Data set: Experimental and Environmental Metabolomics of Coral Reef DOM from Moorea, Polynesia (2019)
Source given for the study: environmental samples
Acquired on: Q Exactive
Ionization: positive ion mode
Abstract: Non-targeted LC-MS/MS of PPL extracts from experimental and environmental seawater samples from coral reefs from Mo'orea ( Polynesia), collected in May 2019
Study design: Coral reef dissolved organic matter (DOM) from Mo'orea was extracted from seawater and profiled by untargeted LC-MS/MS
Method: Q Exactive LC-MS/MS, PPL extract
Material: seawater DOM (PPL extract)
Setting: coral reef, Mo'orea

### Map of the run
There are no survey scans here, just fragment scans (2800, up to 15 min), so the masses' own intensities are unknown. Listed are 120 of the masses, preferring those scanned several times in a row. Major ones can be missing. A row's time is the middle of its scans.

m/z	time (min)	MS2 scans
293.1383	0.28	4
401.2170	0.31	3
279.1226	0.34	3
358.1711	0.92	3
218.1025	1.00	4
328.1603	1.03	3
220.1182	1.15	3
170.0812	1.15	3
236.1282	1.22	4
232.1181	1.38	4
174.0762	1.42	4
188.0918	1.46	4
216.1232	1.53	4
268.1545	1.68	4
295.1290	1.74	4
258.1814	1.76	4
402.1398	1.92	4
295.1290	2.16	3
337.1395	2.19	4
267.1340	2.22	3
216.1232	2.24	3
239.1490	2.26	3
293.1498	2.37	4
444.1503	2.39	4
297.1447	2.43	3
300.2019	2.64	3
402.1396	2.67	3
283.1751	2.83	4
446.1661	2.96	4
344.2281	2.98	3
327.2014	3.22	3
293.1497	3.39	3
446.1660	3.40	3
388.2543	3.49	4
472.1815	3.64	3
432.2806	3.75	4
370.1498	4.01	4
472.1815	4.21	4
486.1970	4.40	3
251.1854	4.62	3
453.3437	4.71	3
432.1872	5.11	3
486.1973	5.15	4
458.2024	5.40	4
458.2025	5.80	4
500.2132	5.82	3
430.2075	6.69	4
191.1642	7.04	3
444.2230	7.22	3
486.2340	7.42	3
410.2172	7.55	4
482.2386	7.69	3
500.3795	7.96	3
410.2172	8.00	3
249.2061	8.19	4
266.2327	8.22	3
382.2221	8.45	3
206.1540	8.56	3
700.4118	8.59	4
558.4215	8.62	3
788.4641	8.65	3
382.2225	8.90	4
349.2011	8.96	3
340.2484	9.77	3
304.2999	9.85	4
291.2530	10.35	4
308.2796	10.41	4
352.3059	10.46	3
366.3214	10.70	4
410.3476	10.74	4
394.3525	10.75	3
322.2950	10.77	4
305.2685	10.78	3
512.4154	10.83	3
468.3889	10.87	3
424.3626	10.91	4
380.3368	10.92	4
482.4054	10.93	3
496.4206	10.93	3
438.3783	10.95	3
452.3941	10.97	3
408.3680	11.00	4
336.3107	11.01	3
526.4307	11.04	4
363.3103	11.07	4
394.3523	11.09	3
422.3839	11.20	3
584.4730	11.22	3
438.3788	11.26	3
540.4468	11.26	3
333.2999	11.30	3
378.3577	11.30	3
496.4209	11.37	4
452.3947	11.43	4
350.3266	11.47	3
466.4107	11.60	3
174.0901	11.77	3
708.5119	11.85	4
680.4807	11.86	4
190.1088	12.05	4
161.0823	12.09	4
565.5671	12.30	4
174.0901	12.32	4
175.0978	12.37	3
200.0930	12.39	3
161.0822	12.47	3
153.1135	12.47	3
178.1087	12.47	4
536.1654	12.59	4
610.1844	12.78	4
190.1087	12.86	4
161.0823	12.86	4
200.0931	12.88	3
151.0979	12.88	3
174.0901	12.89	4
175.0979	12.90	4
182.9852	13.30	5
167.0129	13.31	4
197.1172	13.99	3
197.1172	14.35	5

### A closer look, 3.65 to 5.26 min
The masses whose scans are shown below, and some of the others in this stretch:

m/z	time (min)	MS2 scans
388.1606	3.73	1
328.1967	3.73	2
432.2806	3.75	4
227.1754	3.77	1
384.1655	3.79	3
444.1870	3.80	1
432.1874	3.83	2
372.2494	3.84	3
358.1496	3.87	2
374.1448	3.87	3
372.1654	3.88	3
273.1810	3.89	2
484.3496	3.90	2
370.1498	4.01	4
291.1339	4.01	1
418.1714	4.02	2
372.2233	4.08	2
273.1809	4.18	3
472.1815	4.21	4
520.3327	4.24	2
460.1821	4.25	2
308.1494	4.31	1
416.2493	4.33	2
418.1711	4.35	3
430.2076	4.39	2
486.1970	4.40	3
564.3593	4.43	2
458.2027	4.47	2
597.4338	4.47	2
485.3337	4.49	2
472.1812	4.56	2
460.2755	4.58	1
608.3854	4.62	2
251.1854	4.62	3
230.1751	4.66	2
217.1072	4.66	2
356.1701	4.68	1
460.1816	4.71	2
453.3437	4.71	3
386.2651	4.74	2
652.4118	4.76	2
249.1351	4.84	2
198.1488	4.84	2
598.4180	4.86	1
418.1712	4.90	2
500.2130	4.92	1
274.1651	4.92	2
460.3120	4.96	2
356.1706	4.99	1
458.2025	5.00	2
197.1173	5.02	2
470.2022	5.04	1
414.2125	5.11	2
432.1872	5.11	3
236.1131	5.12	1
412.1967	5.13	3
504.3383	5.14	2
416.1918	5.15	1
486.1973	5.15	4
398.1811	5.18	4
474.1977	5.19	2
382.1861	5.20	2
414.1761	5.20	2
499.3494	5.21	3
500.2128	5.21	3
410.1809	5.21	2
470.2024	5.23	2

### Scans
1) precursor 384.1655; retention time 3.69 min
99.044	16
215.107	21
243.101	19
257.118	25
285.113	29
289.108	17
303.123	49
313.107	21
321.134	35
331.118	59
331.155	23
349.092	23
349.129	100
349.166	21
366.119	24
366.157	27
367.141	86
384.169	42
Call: Ion C18H26NO8+, likely [M+NH4]+ of C18H22O8; structure open.
Assigned peaks:
  384.169: C18H26NO8+ (precursor)
  349.129: C18H21O7+ (loss of H2O + NH3)
  331.118: C18H19O6+ (loss of 2 H2O + NH3)
  321.134: C17H21O6+ (loss of CH5NO2)
  313.107: C18H17O5+
  303.123: C17H19O5+
  289.108: C16H17O5+
  285.113: C17H17O4+
  257.118: C16H17O3+
  243.101: C15H15O3+
  215.107: C14H15O2+
  99.044: C5H7O2+

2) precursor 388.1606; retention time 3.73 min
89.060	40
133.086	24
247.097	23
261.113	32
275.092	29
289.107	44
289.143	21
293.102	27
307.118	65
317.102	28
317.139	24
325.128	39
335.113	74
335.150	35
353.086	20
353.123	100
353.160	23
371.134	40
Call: Ion C17H26NO9+, likely [M+NH4]+ of C17H22O9; structure open.
Assigned peaks:
  371.134: C17H23O9+ (loss of NH3)
  353.123: C17H21O8+ (loss of H2O + NH3)
  335.113: C17H19O7+ (loss of 2 H2O + NH3)
  325.128: C16H21O7+ (loss of CH5NO2)
  317.102: C17H17O6+
  307.118: C16H19O6+
  293.102: C15H17O6+
  289.107: C16H17O5+
  275.092: C15H15O5+
  261.113: C15H17O4+
  247.097: C14H15O4+
  133.086: C6H13O3+
  89.060: C4H9O2+

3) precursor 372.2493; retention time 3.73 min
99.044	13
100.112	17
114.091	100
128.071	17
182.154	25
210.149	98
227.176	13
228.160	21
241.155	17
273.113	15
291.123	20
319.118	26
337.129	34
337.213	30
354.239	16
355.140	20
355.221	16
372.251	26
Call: Ion C18H34N3O5+, likely [M+H]+ of C18H33N3O5; structure open.
Assigned peaks:
  372.251: C18H34N3O5+ (precursor)
  354.239: C18H32N3O4+ (loss of H2O)
  337.213: C18H29N2O4+ (loss of H2O + NH3)
  241.155: C12H21N2O3+
  228.160: C12H22NO3+
  227.176: C12H23N2O2+
  210.149: C12H20NO2+
  182.154: C11H20NO+
  128.071: C6H10NO2+
  114.091: C6H12NO+
  100.112: C6H14N+
  99.044: C5H7O2+

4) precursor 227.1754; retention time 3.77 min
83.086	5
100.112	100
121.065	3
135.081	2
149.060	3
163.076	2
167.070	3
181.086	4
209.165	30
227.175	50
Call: Ion formula C12H23N2O2+; adduct and structure open.
Assigned peaks:
  227.175: C12H23N2O2+ (precursor)
  209.165: C12H21N2O+ (loss of H2O)
  100.112: C6H14N+
  83.086: C6H11+

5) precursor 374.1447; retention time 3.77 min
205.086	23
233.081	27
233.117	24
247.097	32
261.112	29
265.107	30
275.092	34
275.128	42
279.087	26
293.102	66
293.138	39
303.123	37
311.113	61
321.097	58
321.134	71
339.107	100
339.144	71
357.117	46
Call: Ion C16H24NO9+, likely [M+NH4]+ of C16H20O9; structure open.
Assigned peaks:
  357.117: C16H21O9+ (loss of NH3)
  339.107: C16H19O8+ (loss of H2O + NH3)
  321.097: C16H17O7+ (loss of 2 H2O + NH3)
  311.113: C15H19O7+ (loss of CH5NO2)
  293.102: C15H17O6+
  279.087: C14H15O6+
  275.092: C15H15O5+
  265.107: C14H17O5+
  261.112: C15H17O4+
  247.097: C14H15O4+
  233.117: C14H17O3+
  233.081: C13H13O4+
  205.086: C12H13O3+

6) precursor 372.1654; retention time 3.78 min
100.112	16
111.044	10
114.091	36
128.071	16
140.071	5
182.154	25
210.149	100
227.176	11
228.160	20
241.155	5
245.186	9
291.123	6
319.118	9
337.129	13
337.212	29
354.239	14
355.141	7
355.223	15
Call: Ion formula C17H26NO8+; adduct and structure open.
Assigned peaks:
  337.129: C17H21O7+ (loss of H2O + NH3)
  319.118: C17H19O6+ (loss of 2 H2O + NH3)
  291.123: C16H19O5+
  228.160: C12H22NO3+
  210.149: C12H20NO2+
  182.154: C11H20NO+
  111.044: C6H7O2+

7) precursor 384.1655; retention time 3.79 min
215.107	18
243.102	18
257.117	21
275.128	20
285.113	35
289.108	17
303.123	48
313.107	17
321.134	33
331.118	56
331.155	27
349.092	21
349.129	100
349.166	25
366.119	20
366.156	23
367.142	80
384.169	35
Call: Ion C18H26NO8+, likely [M+NH4]+ of C18H22O8; structure open.
Assigned peaks:
  384.169: C18H26NO8+ (precursor)
  349.129: C18H21O7+ (loss of H2O + NH3)
  331.118: C18H19O6+ (loss of 2 H2O + NH3)
  321.134: C17H21O6+ (loss of CH5NO2)
  313.107: C18H17O5+
  303.123: C17H19O5+
  285.113: C17H17O4+
  275.128: C16H19O4+
  257.117: C16H17O3+
  243.102: C15H15O3+
  215.107: C14H15O2+

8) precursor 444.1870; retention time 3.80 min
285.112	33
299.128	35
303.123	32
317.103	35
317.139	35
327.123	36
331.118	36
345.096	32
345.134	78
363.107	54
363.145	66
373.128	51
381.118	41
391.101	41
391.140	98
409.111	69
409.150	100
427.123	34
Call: Ion C20H30NO10+, likely [M+NH4]+ of C20H26O10; structure open.
Assigned peaks:
  409.150: C20H25O9+ (loss of H2O + NH3)
  391.140: C20H23O8+ (loss of 2 H2O + NH3)
  381.118: C18H21O9+
  373.128: C20H21O7+
  363.107: C18H19O8+
  345.134: C19H21O6+
  345.096: C18H17O7+
  331.118: C18H19O6+
  327.123: C19H19O5+
  317.139: C18H21O5+
  317.103: C17H17O6+
  303.123: C17H19O5+
  299.128: C18H19O4+
  285.112: C17H17O4+

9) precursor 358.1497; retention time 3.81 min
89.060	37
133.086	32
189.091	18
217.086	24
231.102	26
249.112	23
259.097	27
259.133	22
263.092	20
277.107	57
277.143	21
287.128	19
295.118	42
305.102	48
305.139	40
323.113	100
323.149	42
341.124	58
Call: Ion formula C16H24NO8+; adduct and structure open.
Assigned peaks:
  341.124: C16H21O8+ (loss of NH3)
  323.113: C16H19O7+ (loss of H2O + NH3)
  305.102: C16H17O6+ (loss of 2 H2O + NH3)
  295.118: C15H19O6+ (loss of CH5NO2)
  277.107: C15H17O5+
  263.092: C14H15O5+
  259.097: C15H15O4+
  249.112: C14H17O4+
  231.102: C14H15O3+
  217.086: C13H13O3+
  189.091: C12H13O2+
  133.086: C6H13O3+
  89.060: C4H9O2+

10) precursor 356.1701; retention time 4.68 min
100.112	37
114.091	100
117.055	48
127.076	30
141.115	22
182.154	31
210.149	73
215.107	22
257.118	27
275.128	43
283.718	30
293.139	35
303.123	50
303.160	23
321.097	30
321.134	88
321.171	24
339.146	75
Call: Ion formula C17H26NO7+; adduct and structure open.
Assigned peaks:
  321.134: C17H21O6+ (loss of H2O + NH3)
  303.123: C17H19O5+ (loss of 2 H2O + NH3)
  293.139: C16H21O5+ (loss of CH5NO2)
  275.128: C16H19O4+
  257.118: C16H17O3+
  215.107: C14H15O2+
  210.149: C12H20NO2+
  182.154: C11H20NO+
  127.076: C7H11O2+
  117.055: C5H9O3+

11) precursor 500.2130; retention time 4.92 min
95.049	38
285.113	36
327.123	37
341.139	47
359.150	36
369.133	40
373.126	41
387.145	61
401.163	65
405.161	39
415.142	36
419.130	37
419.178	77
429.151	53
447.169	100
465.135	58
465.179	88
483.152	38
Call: Ion formula C23H34NO11+; adduct and structure open. A better scan would help confirm this.

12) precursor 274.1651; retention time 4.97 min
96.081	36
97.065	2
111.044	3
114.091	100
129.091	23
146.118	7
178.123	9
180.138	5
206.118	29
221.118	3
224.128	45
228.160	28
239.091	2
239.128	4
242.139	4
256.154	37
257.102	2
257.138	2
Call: Tentatively 6-[(6-methoxy-6-oxohexyl)amino]-6-oxohexanoic acid, COC(=O)CCCCCNC(=O)CCCCC(=O)O (C13H23NO5, [M+H]+). Class: Fatty Acyls.
Assigned peaks:
  256.154: C13H22NO4+ (loss of H2O)
  228.160: C12H22NO3+ (loss of CH2O2)
  224.128: C12H18NO3+
  206.118: C12H16NO2+
  180.138: C11H18NO+ (loss of C2H6O4)
  178.123: C11H16NO+
  146.118: C7H16NO2+
  129.091: C7H13O2+
  114.091: C6H12NO+
  96.081: C6H10N+
Candidates for C13H23NO5 [M+H]+, with the chance of each:
  0.67 6-[(6-methoxy-6-oxohexyl)amino]-6-oxohexanoic acid, COC(=O)CCCCCNC(=O)CCCCC(=O)O
  0.33 something else

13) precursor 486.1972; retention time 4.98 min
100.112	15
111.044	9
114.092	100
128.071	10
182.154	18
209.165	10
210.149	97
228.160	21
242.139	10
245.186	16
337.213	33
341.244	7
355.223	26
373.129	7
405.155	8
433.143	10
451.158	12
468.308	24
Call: Tentative composition C22H32NO11+.
Assigned peaks:
  405.155: C21H25O8+
  373.129: C20H21O7+
  242.139: C12H20NO4+
  228.160: C12H22NO3+
  210.149: C12H20NO2+
  182.154: C11H20NO+
  111.044: C6H7O2+

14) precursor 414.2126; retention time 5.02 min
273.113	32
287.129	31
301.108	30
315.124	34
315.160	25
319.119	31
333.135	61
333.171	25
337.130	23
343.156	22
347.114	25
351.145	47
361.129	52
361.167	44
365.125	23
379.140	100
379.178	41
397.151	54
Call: Ion C20H32NO8+, likely [M+NH4]+ of C20H28O8; structure open.

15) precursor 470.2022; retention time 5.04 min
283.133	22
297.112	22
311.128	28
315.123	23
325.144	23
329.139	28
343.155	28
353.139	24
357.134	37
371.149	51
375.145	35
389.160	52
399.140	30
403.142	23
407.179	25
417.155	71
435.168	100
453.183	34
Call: Ion formula C22H32NO10+; adduct and structure open.
Assigned peaks:
  417.155: C22H25O8+ (loss of 2 H2O + NH3)
  407.179: C17H29NO10+•
  389.160: C21H25O7+
  375.145: C20H23O7+
  371.149: C21H23O6+
  357.134: C20H21O6+
  353.139: C21H21O5+
  343.155: C20H23O5+
  329.139: C19H21O5+
  325.144: C20H21O4+
  311.128: C19H19O4+

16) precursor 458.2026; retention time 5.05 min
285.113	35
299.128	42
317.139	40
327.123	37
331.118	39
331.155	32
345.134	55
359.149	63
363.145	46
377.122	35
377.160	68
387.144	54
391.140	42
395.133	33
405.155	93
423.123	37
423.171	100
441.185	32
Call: Ion C21H32NO10+, likely [M+NH4]+ of C21H28O10; structure open.
Assigned peaks:
  405.155: C21H25O8+ (loss of 2 H2O + NH3)
  395.133: C19H23O9+
  391.140: C20H23O8+
  387.144: C21H23O7+
  377.160: C20H25O7+
  363.145: C19H23O7+
  359.149: C20H23O6+
  345.134: C19H21O6+
  331.155: C19H23O5+
  331.118: C18H19O6+
  327.123: C19H19O5+
  317.139: C18H21O5+
  299.128: C18H19O4+

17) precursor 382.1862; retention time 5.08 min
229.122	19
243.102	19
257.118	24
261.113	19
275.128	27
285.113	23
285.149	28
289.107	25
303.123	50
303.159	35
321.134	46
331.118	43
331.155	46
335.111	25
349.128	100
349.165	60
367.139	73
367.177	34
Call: Tentative composition C19H28NO7+.
Assigned peaks:
  321.134: C17H21O6+ (loss of C2H7NO)
  303.159: C18H23O4+ (loss of CH5NO3)
  303.123: C17H19O5+
  289.107: C16H17O5+
  285.149: C18H21O3+
  285.113: C17H17O4+
  275.128: C16H19O4+
  261.113: C15H17O4+
  257.118: C16H17O3+
  229.122: C15H17O2+

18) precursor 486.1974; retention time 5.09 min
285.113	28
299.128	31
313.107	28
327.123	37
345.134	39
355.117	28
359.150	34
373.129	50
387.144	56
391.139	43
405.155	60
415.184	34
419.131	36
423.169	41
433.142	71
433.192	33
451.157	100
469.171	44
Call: Ion formula C22H32NO11+; adduct and structure open.
Assigned peaks:
  469.171: C22H29O11+ (loss of NH3)
  415.184: C19H29NO9+•
  405.155: C21H25O8+
  391.139: C20H23O8+
  387.144: C21H23O7+
  373.129: C20H21O7+
  359.150: C20H23O6+
  355.117: C20H19O6+
  345.134: C19H21O6+
  327.123: C19H19O5+

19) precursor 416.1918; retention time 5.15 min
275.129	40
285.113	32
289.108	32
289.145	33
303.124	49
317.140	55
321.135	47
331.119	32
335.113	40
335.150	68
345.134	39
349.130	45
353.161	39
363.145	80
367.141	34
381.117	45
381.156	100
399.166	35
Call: Ion C19H30NO9+, likely [M+NH4]+ of C19H26O9; structure open.

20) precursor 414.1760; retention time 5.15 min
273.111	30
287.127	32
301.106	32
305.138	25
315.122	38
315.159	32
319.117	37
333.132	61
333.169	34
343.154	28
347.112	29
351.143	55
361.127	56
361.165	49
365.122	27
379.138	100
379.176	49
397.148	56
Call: Ion C19H28NO9+, likely [M+NH4]+ of C19H24O9; structure open.

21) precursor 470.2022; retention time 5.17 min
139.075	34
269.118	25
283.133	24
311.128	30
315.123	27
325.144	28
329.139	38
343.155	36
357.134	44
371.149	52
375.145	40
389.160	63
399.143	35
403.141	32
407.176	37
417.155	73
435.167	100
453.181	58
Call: Ion C22H32NO10+, likely [M+NH4]+ of C22H28O10; structure open.
Assigned peaks:
  417.155: C22H25O8+ (loss of 2 H2O + NH3)
  399.143: C22H23O7+
  389.160: C21H25O7+
  375.145: C20H23O7+
  371.149: C21H23O6+
  357.134: C20H21O6+
  343.155: C20H23O5+
  329.139: C19H21O5+
  325.144: C20H21O4+
  311.128: C19H19O4+
  139.075: C8H11O2+

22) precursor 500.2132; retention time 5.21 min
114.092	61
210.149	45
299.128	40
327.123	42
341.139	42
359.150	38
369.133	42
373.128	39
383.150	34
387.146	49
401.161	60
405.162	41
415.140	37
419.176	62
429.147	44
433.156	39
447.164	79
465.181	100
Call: Ion formula C23H34NO11+; adduct and structure open.
Assigned peaks:
  447.164: C23H27O9+ (loss of 2 H2O + NH3)
  415.140: C22H23O8+
  405.162: C17H27NO10+•
  401.161: C22H25O7+
  383.150: C22H23O6+
  373.128: C20H21O7+
  369.133: C21H21O6+
  359.150: C20H23O6+
  341.139: C20H21O5+
  210.149: C12H20NO2+

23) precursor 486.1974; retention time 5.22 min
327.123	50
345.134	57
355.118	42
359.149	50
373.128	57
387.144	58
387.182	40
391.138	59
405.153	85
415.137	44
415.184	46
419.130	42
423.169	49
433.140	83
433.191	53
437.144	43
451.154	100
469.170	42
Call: Ion formula C22H32NO11+; adduct and structure open.
Assigned peaks:
  469.170: C22H29O11+ (loss of NH3)
  437.144: C21H25O10+
  415.184: C19H29NO9+•
  391.138: C20H23O8+
  387.144: C21H23O7+
  373.128: C20H21O7+
  359.149: C20H23O6+
  355.118: C20H19O6+
  345.134: C19H21O6+
  327.123: C19H19O5+

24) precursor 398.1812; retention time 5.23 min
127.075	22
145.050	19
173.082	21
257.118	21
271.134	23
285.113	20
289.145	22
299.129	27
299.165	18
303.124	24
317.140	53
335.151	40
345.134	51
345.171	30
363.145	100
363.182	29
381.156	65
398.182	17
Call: Ion C19H28NO8+, likely [M+NH4]+ of C19H24O8; structure open.

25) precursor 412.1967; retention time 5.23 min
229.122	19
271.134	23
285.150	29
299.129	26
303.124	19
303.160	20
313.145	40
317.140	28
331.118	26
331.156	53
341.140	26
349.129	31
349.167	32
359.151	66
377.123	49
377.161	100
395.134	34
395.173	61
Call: Ion C20H30NO8+, likely [M+NH4]+ of C20H26O8; structure open.

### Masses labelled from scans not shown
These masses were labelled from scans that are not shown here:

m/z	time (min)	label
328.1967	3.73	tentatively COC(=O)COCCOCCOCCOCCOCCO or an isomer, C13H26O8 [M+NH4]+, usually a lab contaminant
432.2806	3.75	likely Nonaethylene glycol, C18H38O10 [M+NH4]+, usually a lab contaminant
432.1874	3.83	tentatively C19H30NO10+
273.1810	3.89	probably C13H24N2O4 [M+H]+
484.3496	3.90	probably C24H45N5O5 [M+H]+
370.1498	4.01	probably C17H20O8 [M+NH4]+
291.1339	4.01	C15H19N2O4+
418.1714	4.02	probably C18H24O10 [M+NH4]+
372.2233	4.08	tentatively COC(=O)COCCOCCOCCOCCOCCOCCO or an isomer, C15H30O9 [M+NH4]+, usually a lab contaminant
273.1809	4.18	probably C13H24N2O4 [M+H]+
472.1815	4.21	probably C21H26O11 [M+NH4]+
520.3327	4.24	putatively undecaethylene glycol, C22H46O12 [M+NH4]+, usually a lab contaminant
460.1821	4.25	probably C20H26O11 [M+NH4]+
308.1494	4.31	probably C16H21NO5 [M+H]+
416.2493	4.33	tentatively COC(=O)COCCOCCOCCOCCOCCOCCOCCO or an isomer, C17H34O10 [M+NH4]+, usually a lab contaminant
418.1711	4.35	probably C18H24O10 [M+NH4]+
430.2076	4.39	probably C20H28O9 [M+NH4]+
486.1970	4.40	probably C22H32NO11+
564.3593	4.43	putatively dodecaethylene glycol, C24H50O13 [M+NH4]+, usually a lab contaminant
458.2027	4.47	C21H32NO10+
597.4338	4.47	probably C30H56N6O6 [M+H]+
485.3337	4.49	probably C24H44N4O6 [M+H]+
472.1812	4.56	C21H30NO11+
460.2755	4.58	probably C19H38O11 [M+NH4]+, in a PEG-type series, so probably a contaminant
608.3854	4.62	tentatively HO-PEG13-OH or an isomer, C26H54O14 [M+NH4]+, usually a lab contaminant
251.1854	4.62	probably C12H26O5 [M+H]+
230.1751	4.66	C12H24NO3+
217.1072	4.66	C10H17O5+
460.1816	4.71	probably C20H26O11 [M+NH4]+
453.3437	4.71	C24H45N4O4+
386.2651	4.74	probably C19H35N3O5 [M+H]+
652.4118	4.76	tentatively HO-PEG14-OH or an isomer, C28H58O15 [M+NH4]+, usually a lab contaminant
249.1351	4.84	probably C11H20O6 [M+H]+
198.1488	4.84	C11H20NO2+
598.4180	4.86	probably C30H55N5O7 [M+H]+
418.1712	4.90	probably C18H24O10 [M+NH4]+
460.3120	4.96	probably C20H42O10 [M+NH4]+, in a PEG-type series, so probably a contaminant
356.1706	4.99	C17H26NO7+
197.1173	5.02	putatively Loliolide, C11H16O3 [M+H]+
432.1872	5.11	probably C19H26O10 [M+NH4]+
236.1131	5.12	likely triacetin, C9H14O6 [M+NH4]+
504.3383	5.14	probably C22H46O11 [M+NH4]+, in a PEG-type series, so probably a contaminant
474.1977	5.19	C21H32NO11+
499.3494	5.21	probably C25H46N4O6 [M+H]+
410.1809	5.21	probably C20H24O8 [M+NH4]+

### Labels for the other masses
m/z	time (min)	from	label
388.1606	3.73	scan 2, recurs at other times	probably C17H22O9 [M+NH4]+ (perhaps background, or a peak's tail)
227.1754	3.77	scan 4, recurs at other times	C12H23N2O2+ (perhaps background, or a peak's tail)
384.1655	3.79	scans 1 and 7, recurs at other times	probably C18H22O8 [M+NH4]+ (perhaps background, or a peak's tail)
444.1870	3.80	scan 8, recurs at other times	probably C20H26O10 [M+NH4]+ (perhaps background, or a peak's tail)
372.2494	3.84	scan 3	probably C18H33N3O5 [M+H]+
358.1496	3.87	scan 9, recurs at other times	C16H24NO8+ (perhaps background, or a peak's tail)
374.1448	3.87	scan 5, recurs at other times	probably C16H20O9 [M+NH4]+ (perhaps background, or a peak's tail)
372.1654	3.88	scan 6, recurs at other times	C17H26NO8+ (perhaps background, or a peak's tail)
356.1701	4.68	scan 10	C17H26NO7+
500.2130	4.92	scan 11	probably C23H34NO11+
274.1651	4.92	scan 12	tentatively 6-[(6-methoxy-6-oxohexyl)amino]-6-oxohexanoic acid, C13H23NO5 [M+H]+, usually a lab contaminant
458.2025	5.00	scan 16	probably C21H28O10 [M+NH4]+
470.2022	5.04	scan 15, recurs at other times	C22H32NO10+ (perhaps background, or a peak's tail)
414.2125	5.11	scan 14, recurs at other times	probably C20H28O8 [M+NH4]+ (perhaps background, or a peak's tail)
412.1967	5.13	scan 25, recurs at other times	probably C20H26O8 [M+NH4]+ (perhaps background, or a peak's tail)
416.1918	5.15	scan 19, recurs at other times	probably C19H26O9 [M+NH4]+ (perhaps background, or a peak's tail)
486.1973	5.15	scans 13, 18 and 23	tentatively C22H32NO11+
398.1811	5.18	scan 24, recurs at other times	probably C19H24O8 [M+NH4]+ (perhaps background, or a peak's tail)
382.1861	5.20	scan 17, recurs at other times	tentatively C19H28NO7+ (perhaps background, or a peak's tail)
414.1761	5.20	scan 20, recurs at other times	probably C19H24O9 [M+NH4]+ (perhaps background, or a peak's tail)
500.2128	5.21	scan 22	C23H34NO11+
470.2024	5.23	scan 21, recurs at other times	probably C22H28O10 [M+NH4]+ (perhaps background, or a peak's tail)